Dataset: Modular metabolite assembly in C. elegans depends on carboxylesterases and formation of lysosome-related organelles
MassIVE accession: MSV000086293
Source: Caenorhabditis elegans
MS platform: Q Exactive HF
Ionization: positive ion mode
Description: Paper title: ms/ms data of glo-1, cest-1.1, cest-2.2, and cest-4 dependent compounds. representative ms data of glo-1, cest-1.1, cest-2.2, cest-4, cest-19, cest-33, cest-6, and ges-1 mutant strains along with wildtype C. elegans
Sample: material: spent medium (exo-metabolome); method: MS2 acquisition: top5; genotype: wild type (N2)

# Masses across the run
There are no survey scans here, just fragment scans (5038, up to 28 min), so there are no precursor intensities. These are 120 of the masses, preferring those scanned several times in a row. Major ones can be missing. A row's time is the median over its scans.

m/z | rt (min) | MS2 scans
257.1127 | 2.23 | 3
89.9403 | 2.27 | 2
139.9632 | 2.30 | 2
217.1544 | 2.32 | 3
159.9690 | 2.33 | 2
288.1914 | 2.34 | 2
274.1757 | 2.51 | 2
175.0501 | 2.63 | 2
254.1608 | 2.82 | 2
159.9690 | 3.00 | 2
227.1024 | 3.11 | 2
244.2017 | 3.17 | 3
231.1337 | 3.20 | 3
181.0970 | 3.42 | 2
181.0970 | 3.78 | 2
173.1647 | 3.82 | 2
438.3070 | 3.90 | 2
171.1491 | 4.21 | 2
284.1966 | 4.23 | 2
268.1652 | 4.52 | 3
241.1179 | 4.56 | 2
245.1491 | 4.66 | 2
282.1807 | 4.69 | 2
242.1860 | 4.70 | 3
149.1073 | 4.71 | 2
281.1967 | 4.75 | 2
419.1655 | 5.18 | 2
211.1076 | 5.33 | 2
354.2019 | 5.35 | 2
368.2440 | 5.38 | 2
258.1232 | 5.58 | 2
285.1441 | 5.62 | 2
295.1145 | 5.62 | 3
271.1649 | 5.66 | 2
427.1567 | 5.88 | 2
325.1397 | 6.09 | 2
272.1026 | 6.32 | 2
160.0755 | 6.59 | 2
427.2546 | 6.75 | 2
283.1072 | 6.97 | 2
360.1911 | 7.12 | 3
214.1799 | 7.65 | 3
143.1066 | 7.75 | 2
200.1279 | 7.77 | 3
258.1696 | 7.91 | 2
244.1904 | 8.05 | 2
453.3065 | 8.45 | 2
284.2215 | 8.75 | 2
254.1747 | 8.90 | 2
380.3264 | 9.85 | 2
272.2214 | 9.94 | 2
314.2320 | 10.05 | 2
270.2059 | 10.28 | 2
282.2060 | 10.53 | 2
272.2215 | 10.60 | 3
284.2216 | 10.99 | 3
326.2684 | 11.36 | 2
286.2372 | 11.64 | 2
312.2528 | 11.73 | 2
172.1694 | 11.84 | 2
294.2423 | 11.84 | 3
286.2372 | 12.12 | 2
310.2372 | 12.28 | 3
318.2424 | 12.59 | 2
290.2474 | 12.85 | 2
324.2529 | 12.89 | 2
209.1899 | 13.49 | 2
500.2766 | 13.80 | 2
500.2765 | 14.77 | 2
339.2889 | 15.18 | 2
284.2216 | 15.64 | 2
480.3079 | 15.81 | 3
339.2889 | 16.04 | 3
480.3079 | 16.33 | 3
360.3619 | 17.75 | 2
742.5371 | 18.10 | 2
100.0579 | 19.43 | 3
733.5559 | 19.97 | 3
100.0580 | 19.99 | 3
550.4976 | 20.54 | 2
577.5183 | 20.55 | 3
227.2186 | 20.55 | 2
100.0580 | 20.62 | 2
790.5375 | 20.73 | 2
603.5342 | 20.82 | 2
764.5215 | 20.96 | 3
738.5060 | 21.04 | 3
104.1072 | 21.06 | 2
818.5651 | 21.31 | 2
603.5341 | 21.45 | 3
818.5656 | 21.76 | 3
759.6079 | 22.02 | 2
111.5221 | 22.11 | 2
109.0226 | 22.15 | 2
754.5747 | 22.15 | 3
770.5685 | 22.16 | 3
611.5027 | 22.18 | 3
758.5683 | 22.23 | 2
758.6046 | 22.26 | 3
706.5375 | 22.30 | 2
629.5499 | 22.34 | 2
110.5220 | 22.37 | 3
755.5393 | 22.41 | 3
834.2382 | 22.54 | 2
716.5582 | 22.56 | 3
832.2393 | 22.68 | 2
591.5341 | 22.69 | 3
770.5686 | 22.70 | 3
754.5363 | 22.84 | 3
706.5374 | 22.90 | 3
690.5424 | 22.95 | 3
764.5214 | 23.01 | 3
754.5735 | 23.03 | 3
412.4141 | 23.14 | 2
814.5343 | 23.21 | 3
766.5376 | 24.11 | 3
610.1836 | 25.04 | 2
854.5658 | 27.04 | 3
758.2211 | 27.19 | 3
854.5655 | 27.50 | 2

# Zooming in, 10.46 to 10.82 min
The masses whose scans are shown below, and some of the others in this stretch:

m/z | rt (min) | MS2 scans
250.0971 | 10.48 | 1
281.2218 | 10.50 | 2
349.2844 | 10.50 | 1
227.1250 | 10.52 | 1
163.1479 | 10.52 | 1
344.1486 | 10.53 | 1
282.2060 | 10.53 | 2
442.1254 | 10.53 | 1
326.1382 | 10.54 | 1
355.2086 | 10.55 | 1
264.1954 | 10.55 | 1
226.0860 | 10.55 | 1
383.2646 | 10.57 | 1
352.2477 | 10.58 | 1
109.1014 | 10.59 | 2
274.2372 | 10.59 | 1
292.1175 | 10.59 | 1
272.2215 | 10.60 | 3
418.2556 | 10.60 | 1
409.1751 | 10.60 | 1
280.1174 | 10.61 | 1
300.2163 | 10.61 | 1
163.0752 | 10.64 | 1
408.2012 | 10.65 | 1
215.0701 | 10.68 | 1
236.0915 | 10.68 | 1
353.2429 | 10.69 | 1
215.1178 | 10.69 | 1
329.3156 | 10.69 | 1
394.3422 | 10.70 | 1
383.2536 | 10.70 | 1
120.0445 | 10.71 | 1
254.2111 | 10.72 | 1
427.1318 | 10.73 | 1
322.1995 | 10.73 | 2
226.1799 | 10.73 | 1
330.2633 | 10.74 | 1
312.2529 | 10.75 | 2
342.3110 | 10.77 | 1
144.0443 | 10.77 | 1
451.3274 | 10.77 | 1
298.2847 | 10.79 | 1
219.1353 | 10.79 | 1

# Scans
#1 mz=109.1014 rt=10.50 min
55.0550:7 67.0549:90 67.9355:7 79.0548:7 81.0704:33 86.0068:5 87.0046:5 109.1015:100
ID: The ion is C8H13+.
Fragment ions: 109.1015 = C8H13+ precursor; 81.0704 = C6H9+ (C2H4 lost); 79.0548 = C6H7+ (C2H6 lost); 67.0549 = C5H7+ (C3H6 lost); 55.0550 = C4H7+ (C4H6 lost)

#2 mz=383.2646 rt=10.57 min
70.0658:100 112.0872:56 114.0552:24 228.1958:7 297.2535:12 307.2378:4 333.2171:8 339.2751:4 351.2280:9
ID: Candidate ion formulas, none certain: C19H35N4O4+, score 0.45. By mass alone: 114.0552 C5H8NO2+, 112.0872 C5H10N3+, 70.0658 C4H8N+.

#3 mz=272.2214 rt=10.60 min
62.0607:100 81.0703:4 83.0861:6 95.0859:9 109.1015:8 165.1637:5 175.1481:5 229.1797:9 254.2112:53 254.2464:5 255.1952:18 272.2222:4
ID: C15H30NO3+; most likely C15H29NO3 as [M+H]+. No structure assigned.
Chance of each structure for C15H29NO3 [M+H]+: CC(=O)CCCCCCCCCCC(=O)NCCO (in silico), p=0.14; not listed, p=0.86
Fragment ions: 272.2222 = C15H30NO3+ precursor; 229.1797 = C13H25O3+ (C2H5N lost); 175.1481 = C13H19+; 165.1637 = C12H21+ (C3H9NO3 lost); 109.1015 = C8H13+ (C7H17NO3 lost); 95.0859 = C7H11+ (C8H19NO3 lost); 83.0861 = C6H11+ (C9H19NO3 lost); 81.0703 = C6H9+ (C9H21NO3 lost); 62.0607 = C2H8NO+

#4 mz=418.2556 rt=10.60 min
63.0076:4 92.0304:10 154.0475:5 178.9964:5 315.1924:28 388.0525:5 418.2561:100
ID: Candidate ion formulas, none certain: C22H35F3NO3+, score 0.14.

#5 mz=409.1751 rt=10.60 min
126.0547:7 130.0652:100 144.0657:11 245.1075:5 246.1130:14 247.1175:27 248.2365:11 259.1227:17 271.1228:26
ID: Tentative composition C23H25N2O5+.
Chance of each structure for C23H24N2O5 [M+H]+: COc1ccc(C)cc1NC(=O)COC(=O)CC1c2ccccc2C=CN1C(C)=O, p=0.11; CCOc1ccc(NC(=O)COC(=O)CC2c3ccccc3C=CN2C(C)=O)cc1, p=0.07; COc1ccc(NC(=O)C(C)OC(=O)CC2c3ccccc3C=CN2C(C)=O)cc1, p=0.05; not listed, p=0.77
Fragment ions: 246.1130 = C14H16NO3+ (C9H9NO2 lost); 245.1075 = C17H13N2+ (C6H12O5 lost); 144.0657 = C6H10NO3+; 130.0652 = C9H8N+; 126.0547 = C6H8NO2+

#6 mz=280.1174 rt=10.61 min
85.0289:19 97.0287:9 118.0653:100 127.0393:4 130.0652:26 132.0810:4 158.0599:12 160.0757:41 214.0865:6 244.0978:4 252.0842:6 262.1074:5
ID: Tentatively iglu#1, OCC1OC(n2ccc3ccccc32)C(O)C(O)C1O (C14H17NO5, [M+H]+).
Chance of each structure for C14H17NO5 [M+H]+: iglu#1, OCC1OC(n2ccc3ccccc32)C(O)C(O)C1O, p=0.50; not listed, p=0.50
Fragment ions: 262.1074 = C14H16NO4+ (H2O lost); 244.0978 = C14H14NO3+ (2 H2O lost); 214.0865 = C13H12NO2+; 160.0757 = C10H10NO+ (C4H8O4 lost); 158.0599 = C10H8NO+ (C4H10O4 lost); 132.0810 = C9H10N+ (C5H8O5 lost); 130.0652 = C9H8N+ (C5H10O5 lost); 127.0393 = C6H7O3+ (C8H11NO2 lost); 118.0653 = C8H8N+ (C6H10O5 lost); 97.0287 = C5H5O2+ (C9H13NO3 lost); 85.0289 = C4H5O2+ (C10H13NO3 lost)

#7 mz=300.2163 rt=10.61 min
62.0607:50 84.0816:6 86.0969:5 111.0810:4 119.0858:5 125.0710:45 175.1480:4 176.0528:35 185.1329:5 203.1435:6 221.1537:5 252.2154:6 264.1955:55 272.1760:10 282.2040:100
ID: Tentative composition C16H30NO4+.

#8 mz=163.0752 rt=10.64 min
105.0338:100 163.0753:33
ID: The ion is C10H11O2+.
Fragment ions: 163.0753 = C10H11O2+ precursor; 105.0338 = C7H5O+ (C3H6O lost)

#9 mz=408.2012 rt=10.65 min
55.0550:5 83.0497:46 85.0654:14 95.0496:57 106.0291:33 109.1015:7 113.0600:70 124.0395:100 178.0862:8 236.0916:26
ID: Tentative composition C21H30NO7+.
Fragment ions: 236.0916 = C12H14NO4+ (C9H16O3 lost); 178.0862 = C10H12NO2+; 124.0395 = C6H6NO2+; 113.0600 = C6H9O2+; 109.1015 = C8H13+; 106.0291 = C6H4NO+; 95.0496 = C6H7O+; 85.0654 = C5H9O+; 83.0497 = C5H7O+; 55.0550 = C4H7+

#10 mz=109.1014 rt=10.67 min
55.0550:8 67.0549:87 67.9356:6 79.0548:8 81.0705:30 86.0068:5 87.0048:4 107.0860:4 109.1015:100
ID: The ion is C8H13+. May be an in-source fragment.
Fragment ions: 109.1015 = C8H13+ precursor; 81.0705 = C6H9+ (C2H4 lost); 79.0548 = C6H7+ (C2H6 lost); 67.0549 = C5H7+ (C3H6 lost); 55.0550 = C4H7+ (C4H6 lost)

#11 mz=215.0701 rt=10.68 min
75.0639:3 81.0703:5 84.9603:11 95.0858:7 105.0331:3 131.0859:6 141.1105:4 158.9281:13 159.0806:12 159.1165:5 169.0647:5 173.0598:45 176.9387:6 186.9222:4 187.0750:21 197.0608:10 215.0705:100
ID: C13H11O3+; most likely C13H10O3 as [M+H]+. No structure assigned.
Chance of each structure for C13H10O3 [M+H]+: 2-acetyl-3-methylnaphthalene-1,4-dione, CC(=O)C1=C(C)C(=O)c2ccccc2C1=O, p=0.34; 2-(2-oxopropyl)naphthalene-1,4-dione, CC(=O)CC1=CC(=O)c2ccccc2C1=O, p=0.13; not listed, p=0.53
Fragment ions: 215.0705 = C13H11O3+ precursor; 197.0608 = C13H9O2+ (H2O lost); 187.0750 = C12H11O2+ (CO lost); 173.0598 = C11H9O2+ (C2H2O lost); 169.0647 = C12H9O+ (CH2O2 lost); 159.0806 = C11H11O+ (C2O2 lost); 131.0859 = C10H11+ (C3O3 lost); 105.0331 = C7H5O+ (C6H6O2 lost)

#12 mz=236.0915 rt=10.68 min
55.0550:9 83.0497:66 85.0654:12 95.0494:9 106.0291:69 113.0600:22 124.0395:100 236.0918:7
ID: The ion is C12H14NO4+.
Fragment ions: 236.0918 = C12H14NO4+ precursor; 124.0395 = C6H6NO2+ (C6H8O2 lost); 113.0600 = C6H9O2+ (C6H5NO2 lost); 106.0291 = C6H4NO+ (C6H10O3 lost); 95.0494 = C6H7O+ (C6H7NO3 lost); 85.0654 = C5H9O+ (C7H5NO3 lost); 83.0497 = C5H7O+ (C7H7NO3 lost); 55.0550 = C4H7+ (C8H7NO4 lost)

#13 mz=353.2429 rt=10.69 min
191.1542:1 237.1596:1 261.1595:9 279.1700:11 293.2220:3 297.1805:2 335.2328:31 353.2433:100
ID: Tentative composition C19H33N2O4+.

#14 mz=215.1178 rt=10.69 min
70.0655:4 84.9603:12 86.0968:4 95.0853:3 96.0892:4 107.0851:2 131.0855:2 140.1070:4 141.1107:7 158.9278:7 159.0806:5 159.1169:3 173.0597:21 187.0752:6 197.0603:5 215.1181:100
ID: By mass alone: 159.1169 C12H15+, 159.0806 C11H11O+, 131.0855 C10H11+, 95.0853 C7H11+, 86.0968 C5H12N+, 70.0655 C4H8N+.

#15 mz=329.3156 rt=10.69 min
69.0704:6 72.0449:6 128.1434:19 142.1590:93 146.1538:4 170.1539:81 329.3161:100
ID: C19H41N2O2+; most likely C19H40N2O2 as [M+H]+. No structure assigned.
Fragment ions: 329.3161 = C19H41N2O2+ precursor; 170.1539 = C10H20NO+ (C9H21NO lost); 146.1538 = C8H20NO+ (C11H21NO lost); 142.1590 = C9H20N+ (C10H21NO2 lost); 128.1434 = C8H18N+; 72.0449 = C3H6NO+; 69.0704 = C5H9+

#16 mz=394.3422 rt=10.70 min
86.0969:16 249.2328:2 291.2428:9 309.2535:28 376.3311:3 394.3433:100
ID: Tentative composition C23H44N3O2+.

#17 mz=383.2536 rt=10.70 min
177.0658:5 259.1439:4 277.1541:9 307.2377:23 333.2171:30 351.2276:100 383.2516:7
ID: C20H35N2O5+; most likely C20H34N2O5 as [M+H]+. No structure assigned.

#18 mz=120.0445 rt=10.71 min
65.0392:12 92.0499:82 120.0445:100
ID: Likely 2-Aminobenzoic acid, Nc1ccccc1C(=O)O or a close isomer (C7H7NO2, [M+H-H2O]+).
Chance of each structure for C7H7NO2 [M+H-H2O]+: 2-Aminobenzoic acid, Nc1ccccc1C(=O)O, p=0.23; not listed, p=0.77
Fragment ions: 120.0445 = C7H6NO+ precursor; 92.0499 = C6H6N+ (CO lost); 65.0392 = C5H5+ (C2HNO lost)

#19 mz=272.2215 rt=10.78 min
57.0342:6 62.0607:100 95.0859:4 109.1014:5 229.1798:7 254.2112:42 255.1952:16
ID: C15H30NO3+; most likely C15H29NO3 as [M+H]+. No structure assigned.
Chance of each structure for C15H29NO3 [M+H]+: CC(=O)CCCCCCCCCCC(=O)NCCO (in silico), p=0.14; not listed, p=0.86
Fragment ions: 229.1798 = C13H25O3+ (C2H5N lost); 109.1014 = C8H13+ (C7H17NO3 lost); 95.0859 = C7H11+ (C8H19NO3 lost); 62.0607 = C2H8NO+; 57.0342 = C3H5O+

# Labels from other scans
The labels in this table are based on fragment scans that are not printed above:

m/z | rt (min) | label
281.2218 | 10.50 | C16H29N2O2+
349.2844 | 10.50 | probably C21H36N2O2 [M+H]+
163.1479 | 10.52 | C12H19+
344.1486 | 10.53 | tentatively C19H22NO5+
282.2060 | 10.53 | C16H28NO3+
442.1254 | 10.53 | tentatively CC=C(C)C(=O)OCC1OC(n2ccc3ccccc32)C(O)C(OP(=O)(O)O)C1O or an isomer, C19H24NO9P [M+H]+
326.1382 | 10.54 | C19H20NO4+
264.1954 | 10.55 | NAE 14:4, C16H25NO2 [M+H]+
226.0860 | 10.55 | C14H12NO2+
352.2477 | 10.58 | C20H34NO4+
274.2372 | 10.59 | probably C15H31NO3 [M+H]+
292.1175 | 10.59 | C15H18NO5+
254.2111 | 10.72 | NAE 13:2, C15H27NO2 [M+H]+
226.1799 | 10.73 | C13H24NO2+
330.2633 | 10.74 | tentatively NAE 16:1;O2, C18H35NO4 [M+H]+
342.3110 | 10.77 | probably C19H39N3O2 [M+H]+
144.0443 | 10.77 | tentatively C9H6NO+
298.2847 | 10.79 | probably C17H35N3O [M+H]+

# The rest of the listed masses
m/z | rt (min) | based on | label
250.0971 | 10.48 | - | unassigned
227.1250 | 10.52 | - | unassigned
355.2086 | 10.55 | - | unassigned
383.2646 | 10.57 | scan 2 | unassigned
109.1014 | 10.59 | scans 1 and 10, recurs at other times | C8H13+ (perhaps background, or a peak's tail)
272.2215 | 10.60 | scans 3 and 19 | probably C15H29NO3 [M+H]+
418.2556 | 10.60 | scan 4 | unassigned
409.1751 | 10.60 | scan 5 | tentatively C23H25N2O5+
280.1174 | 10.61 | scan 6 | tentatively iglu#1, C14H17NO5 [M+H]+
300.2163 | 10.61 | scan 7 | tentatively C16H30NO4+
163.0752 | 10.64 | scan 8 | C10H11O2+
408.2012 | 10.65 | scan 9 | tentatively C21H30NO7+
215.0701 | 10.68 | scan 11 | probably C13H10O3 [M+H]+
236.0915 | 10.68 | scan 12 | C12H14NO4+
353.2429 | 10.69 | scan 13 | tentatively C19H33N2O4+
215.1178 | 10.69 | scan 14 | unassigned
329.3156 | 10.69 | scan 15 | probably C19H40N2O2 [M+H]+
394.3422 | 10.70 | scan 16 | tentatively C23H44N3O2+
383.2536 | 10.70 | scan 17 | probably C20H34N2O5 [M+H]+
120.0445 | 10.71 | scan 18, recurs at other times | likely 2-Aminobenzoic acid or an isomer, C7H7NO2 [M+H-H2O]+ (perhaps background, or a peak's tail)
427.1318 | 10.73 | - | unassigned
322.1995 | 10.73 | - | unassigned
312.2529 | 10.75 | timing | probably [M+H-H2O]+ of the molecule that gives 330.2633 (tentatively NAE 16:1;O2)
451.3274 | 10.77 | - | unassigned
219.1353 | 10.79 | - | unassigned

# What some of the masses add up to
- At 10.74 min, 2 masses probably come from one molecule, tentatively NAE 16:1;O2 (C18H35NO4): 330.2633 [M+H]+ and 312.2529 [M+H-H2O]+.